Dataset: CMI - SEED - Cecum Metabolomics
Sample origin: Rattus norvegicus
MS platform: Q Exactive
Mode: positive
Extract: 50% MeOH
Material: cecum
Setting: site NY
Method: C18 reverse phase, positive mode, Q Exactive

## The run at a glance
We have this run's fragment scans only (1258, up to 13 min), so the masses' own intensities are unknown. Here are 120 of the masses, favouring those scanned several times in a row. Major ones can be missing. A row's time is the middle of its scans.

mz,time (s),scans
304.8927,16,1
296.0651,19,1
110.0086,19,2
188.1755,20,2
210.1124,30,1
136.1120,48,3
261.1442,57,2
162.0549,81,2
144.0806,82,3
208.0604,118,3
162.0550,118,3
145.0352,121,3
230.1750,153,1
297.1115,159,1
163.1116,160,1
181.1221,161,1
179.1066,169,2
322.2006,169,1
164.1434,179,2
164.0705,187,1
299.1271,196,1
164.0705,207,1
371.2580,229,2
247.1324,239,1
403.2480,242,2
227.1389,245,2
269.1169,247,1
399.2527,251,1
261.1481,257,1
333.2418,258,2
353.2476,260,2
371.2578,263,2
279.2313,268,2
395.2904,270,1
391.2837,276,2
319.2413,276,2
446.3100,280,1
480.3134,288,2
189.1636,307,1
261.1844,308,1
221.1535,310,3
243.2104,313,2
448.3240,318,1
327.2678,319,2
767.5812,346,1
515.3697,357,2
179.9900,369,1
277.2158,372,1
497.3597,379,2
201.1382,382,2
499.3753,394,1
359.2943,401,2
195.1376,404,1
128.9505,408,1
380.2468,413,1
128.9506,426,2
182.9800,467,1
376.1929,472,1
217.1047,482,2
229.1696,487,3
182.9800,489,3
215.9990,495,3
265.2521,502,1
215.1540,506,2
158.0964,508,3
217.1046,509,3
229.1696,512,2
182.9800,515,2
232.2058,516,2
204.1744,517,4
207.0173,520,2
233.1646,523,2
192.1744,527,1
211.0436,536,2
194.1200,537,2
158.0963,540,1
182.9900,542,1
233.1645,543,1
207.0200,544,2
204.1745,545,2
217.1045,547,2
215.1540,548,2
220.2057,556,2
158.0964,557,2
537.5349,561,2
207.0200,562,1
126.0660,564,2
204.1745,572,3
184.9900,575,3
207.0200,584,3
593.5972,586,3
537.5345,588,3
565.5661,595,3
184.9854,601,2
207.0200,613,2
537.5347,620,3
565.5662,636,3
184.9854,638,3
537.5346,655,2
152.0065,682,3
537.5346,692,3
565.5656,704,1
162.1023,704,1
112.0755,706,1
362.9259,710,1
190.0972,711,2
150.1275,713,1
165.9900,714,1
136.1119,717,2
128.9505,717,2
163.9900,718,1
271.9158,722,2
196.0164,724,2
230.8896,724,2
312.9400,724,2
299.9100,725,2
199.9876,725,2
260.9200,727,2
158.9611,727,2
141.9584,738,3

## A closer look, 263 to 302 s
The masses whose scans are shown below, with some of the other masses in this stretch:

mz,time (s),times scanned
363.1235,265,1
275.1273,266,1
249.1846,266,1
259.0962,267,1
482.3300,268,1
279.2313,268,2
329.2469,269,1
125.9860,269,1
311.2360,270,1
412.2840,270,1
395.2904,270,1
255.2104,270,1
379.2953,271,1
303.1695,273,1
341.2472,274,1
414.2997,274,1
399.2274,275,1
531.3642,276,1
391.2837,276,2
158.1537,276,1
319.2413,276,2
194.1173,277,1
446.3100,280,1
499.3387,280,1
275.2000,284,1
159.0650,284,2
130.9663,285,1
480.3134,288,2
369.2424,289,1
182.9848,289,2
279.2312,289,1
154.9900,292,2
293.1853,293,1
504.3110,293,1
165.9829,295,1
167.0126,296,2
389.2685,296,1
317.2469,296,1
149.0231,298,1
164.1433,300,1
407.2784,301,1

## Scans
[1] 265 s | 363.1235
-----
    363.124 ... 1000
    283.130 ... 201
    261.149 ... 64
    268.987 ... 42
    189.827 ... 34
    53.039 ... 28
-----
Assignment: Ion C17H24NaO5S+, likely [M+Na]+ of C17H24O5S; structure open. Another ion of the same compound would help confirm this.
Peak assignments: 53.039 C4H5+; 283.130 C16H20NaO3+ loss of CH4O2S; 363.124 precursor

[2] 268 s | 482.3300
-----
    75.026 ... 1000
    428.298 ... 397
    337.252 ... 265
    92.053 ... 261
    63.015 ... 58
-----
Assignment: Ion C27H48NO4S+, likely [M+H]+ of C27H47NO4S; structure open. This scan alone may not settle the call.
Possible structures for C27H47NO4S [M+H]+ (probability): CSCCNC(=O)CCC(C)C1CCC2C3C(O)C(O)C4CC(O)CCC4(C)C3CCC12C, p=0.30; CSCCNC(=O)CCC(C)C1CCC2C3C(O)CC4CC(O)CCC4(C)C3CC(O)C12C, p=0.17; something else, p=0.53
Peak assignments: 75.026 C3H7S+; 92.053 C3H10NS+; 337.252 C24H33O+; 428.298 C27H42NOS+ loss of 3 H2O

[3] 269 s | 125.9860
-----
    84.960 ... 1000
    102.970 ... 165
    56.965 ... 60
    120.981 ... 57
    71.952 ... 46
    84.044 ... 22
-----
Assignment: Probably not a sample metabolite as such: calcium adduct ion, CaC3H4NO2+.

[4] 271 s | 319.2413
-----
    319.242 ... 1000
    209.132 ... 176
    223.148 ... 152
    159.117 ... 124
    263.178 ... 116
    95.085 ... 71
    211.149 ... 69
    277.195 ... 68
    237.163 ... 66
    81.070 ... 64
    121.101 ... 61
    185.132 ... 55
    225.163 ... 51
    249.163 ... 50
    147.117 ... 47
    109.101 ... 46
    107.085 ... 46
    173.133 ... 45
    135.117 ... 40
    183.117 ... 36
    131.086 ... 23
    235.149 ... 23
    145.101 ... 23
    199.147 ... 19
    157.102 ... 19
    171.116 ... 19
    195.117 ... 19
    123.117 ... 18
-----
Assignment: Ion formula probably C24H31+.
Peak assignments: 81.070 C6H9+; 95.085 C7H11+; 107.085 C8H11+; 109.101 C8H13+; 121.101 C9H13+; 123.117 C9H15+; 131.086 C10H11+; 135.117 C10H15+; 145.101 C11H13+; 147.117 C11H15+; 157.102 C12H13+; 159.117 C12H15+; 171.116 C13H15+; 173.133 C13H17+; 183.117 C14H15+; 185.132 C14H17+; 195.117 C15H15+; 199.147 C15H19+; 209.132 C16H17+; 211.149 C16H19+; 223.148 C17H19+ loss of C7H12; 225.163 C17H21+ loss of C7H10; 235.149 C18H19+ loss of C6H12; 237.163 C18H21+ loss of C6H10; 249.163 C19H21+ loss of C5H10; 263.178 C20H23+ loss of C4H8; 277.195 C21H25+ loss of C3H6; 319.242 precursor

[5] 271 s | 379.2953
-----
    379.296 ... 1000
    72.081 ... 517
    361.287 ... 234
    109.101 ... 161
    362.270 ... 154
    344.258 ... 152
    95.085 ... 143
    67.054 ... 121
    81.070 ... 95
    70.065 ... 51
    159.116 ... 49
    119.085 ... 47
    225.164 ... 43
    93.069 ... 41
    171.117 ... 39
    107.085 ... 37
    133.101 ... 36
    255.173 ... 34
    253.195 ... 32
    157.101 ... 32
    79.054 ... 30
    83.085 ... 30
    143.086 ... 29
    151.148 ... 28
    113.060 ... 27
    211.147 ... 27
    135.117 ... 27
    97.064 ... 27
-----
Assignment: Ion C22H39N2O3+, likely [M+H]+ of C22H38N2O3; structure open.
Peak assignments: 67.054 C5H7+; 70.065 C4H8N+; 72.081 C4H10N+; 79.054 C6H7+; 81.070 C6H9+; 83.085 C6H11+; 93.069 C7H9+; 95.085 C7H11+; 97.064 C6H9O+; 107.085 C8H11+; 109.101 C8H13+; 113.060 C6H9O2+; 119.085 C9H11+; 133.101 C10H13+; 135.117 C10H15+; 143.086 C11H11+; 151.148 C11H19+; 157.101 C12H13+; 159.116 C12H15+; 171.117 C13H15+; 253.195 C19H25+; 344.258 C22H34NO2+ loss of H2O + NH3; 362.270 C22H36NO3+ loss of NH3; 379.296 precursor

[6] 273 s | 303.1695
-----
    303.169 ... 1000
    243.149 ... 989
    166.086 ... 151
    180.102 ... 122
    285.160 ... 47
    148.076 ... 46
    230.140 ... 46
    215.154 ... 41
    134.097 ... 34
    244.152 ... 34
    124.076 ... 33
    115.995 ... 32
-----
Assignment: [M+H]+ of C17H22N2O3; a weak lead is CCC1=C(C)C(=O)NC1=Cc1[nH]c(C)c(CCC(=O)O)c1C or something close to it.
Possible structures for C17H22N2O3 [M+H]+ (probability): CCC1=C(C)C(=O)NC1=Cc1[nH]c(C)c(CCC(=O)O)c1C, p=0.29; CCC1=C(CC)C(=Cc2[nH]cc(CCC(=O)O)c2C)NC1=O, p=0.05; CCC1=C(C)C(=O)NC1=Cc1cc(C)c(CCCC(=O)O)[nH]1, p=0.04; something else, p=0.62
Peak assignments: 148.076 C9H10NO+; 166.086 C9H12NO2+; 180.102 C10H14NO2+; 215.154 C14H19N2+ loss of C3H4O3; 243.149 C15H19N2O+ loss of C2H4O2; 285.160 C17H21N2O2+ loss of H2O; 303.169 precursor

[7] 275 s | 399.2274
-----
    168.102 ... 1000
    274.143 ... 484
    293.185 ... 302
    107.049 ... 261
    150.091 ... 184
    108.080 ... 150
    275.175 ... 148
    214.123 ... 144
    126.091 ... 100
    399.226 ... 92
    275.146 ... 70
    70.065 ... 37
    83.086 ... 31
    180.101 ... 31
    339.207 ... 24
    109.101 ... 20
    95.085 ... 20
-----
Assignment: Ion C23H31N2O4+, likely [M+H]+ of C23H30N2O4; structure open.
Peak assignments: 107.049 C7H7O+; 108.080 C7H10N+; 126.091 C7H12NO+; 150.091 C9H12NO+; 168.102 C9H14NO2+; 214.123 C14H16NO+; 274.143 C16H20NO3+; 275.175 C16H23N2O2+; 293.185 C16H25N2O3+; 399.226 precursor

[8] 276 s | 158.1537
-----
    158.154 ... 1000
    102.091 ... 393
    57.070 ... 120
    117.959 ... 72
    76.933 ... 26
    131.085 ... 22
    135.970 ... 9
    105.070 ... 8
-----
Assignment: Ion C9H20NO+, likely [M+H]+ of C9H19NO; structure open. This scan alone may not settle the call.
Peak assignments: 57.070 C4H9+; 102.091 C5H12NO+ loss of C4H8; 158.154 precursor

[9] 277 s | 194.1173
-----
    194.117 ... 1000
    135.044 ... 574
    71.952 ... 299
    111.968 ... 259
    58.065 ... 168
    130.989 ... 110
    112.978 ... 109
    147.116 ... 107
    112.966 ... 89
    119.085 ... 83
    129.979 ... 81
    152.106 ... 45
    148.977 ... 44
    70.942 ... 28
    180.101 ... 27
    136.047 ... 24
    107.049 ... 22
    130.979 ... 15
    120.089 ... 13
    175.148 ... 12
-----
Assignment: Ion C11H16NO2+, likely [M]+ of C11H16NO2; structure open.

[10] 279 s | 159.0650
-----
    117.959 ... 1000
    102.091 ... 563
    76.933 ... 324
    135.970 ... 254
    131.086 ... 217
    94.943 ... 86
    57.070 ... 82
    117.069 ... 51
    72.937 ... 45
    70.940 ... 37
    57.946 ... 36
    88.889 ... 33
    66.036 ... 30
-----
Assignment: Likely inorganic or metal-containing ion. This scan alone may not settle the call.

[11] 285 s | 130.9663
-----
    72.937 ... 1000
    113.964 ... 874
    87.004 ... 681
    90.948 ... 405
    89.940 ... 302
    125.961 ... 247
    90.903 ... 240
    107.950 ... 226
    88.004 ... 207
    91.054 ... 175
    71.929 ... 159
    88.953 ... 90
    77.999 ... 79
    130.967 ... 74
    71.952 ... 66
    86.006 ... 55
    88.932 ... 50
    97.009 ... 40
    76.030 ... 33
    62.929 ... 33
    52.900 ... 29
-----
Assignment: Likely inorganic or metal-containing ion.

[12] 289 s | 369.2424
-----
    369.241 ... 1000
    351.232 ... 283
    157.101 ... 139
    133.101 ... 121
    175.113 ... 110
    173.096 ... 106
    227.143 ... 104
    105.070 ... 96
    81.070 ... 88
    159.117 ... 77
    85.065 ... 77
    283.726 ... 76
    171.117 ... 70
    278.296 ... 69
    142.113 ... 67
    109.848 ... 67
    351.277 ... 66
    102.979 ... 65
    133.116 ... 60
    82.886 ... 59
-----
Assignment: Ion formula probably C24H33O3+.
Possible structures (probability): CC(C=CC(=O)O)C1CCC2C3C=CC4=CC(=O)CCC4(C)C3CCC12C as [M+H]+, p=0.11; CC1C(=O)OC2CC3(C)C4CCC5C(C)C(=O)C=CC56CC46CCC3(C)C21 as [M+H]+, p=0.05; 2beta,3beta-Dihydroxy-6-oxo-5alpha-chol-7-en-24-oic acid, CC(CCC(=O)O)C1CCC2C3=CC(=O)C4CC(O)C(O)CC4(C)C3CCC21C as [M+H-2H2O]+, p=0.03; something else, p=0.81
Peak assignments: 81.070 C6H9+; 85.065 C5H9O+; 105.070 C8H9+; 133.101 C10H13+; 157.101 C12H13+; 159.117 C12H15+; 171.117 C13H15+; 173.096 C12H13O+; 175.113 C12H15O+; 227.143 C16H19O+; 351.232 C24H31O2+ loss of H2O; 369.241 precursor

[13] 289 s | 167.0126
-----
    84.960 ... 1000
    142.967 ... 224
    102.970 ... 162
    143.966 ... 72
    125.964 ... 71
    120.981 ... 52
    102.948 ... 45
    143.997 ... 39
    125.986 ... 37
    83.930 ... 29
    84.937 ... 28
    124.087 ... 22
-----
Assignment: Likely inorganic or metal-containing ion.

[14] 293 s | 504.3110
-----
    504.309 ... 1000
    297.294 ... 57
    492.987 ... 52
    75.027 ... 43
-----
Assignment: Ion formula C27H47NNaO4S+; adduct and structure open. Another ion of the same compound would help confirm this.

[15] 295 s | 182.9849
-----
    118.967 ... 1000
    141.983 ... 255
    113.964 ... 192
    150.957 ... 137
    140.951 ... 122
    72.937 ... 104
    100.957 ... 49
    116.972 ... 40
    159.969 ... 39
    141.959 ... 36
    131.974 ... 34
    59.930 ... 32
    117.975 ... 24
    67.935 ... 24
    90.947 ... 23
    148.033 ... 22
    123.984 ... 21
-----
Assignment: Likely inorganic or metal-containing ion.

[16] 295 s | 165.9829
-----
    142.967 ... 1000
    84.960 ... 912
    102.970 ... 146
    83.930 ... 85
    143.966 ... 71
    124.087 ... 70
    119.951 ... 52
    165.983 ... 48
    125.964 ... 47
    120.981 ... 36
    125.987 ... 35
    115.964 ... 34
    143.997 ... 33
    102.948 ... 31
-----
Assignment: Likely inorganic or metal-containing ion.

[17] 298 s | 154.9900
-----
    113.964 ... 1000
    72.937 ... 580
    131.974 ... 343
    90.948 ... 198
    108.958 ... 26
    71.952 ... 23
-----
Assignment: Likely inorganic or metal-containing ion.

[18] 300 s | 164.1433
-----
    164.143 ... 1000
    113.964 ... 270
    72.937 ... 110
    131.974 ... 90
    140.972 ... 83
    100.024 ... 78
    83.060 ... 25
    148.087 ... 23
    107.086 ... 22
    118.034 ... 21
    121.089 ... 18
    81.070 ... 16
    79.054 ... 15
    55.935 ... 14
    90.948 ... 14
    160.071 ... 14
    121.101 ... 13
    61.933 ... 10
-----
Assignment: Likely inorganic or metal-containing ion. This scan alone may not settle the call.

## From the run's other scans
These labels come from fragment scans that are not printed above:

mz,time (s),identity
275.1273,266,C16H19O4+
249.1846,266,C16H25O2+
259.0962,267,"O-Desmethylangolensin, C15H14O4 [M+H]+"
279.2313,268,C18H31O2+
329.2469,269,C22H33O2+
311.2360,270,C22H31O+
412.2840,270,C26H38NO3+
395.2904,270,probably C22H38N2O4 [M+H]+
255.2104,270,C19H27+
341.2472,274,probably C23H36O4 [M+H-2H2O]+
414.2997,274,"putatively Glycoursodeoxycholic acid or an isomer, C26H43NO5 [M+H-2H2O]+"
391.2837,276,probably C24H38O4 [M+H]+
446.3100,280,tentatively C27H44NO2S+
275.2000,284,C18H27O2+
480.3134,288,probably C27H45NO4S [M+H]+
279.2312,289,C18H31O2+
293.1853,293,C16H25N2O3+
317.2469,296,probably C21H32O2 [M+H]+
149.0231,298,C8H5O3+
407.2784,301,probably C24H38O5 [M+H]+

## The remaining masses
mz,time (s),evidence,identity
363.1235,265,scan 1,probably C17H24O5S [M+Na]+
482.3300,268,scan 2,probably C27H47NO4S [M+H]+
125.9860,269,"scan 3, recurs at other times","probably a calcium adduct ion (perhaps background, or a peak's tail)"
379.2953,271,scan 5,probably C22H38N2O3 [M+H]+
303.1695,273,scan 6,"tentatively CCC1=C(C)C(=O)NC1=Cc1[nH]c(C)c(CCC(=O)O)c1C or an isomer, C17H22N2O3 [M+H]+"
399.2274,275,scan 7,probably C23H30N2O4 [M+H]+
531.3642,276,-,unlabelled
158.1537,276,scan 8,probably C9H19NO [M+H]+
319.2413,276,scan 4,tentatively C24H31+
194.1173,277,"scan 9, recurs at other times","probably C11H16NO2 [M]+ (perhaps background, or a peak's tail)"
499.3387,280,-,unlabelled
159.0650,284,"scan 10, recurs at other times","probably an inorganic or metal-containing ion (perhaps background, or a peak's tail)"
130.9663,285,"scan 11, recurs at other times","probably an inorganic or metal-containing ion (perhaps background, or a peak's tail)"
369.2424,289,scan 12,tentatively C24H33O3+
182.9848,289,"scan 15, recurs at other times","probably an inorganic or metal-containing ion (perhaps background, or a peak's tail)"
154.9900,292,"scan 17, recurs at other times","probably an inorganic or metal-containing ion (perhaps background, or a peak's tail)"
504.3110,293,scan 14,probably C27H47NNaO4S+
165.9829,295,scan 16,probably an inorganic or metal-containing ion
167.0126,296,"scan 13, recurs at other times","probably an inorganic or metal-containing ion (perhaps background, or a peak's tail)"
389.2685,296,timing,probably [M+H-H2O]+ of the molecule that gives 407.2784 (C24H38O5)
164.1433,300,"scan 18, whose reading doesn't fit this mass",unlabelled

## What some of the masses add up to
- At 301 s, 2 masses probably come from one molecule, C24H38O5: 407.2784 [M+H]+ and 389.2685 [M+H-H2O]+.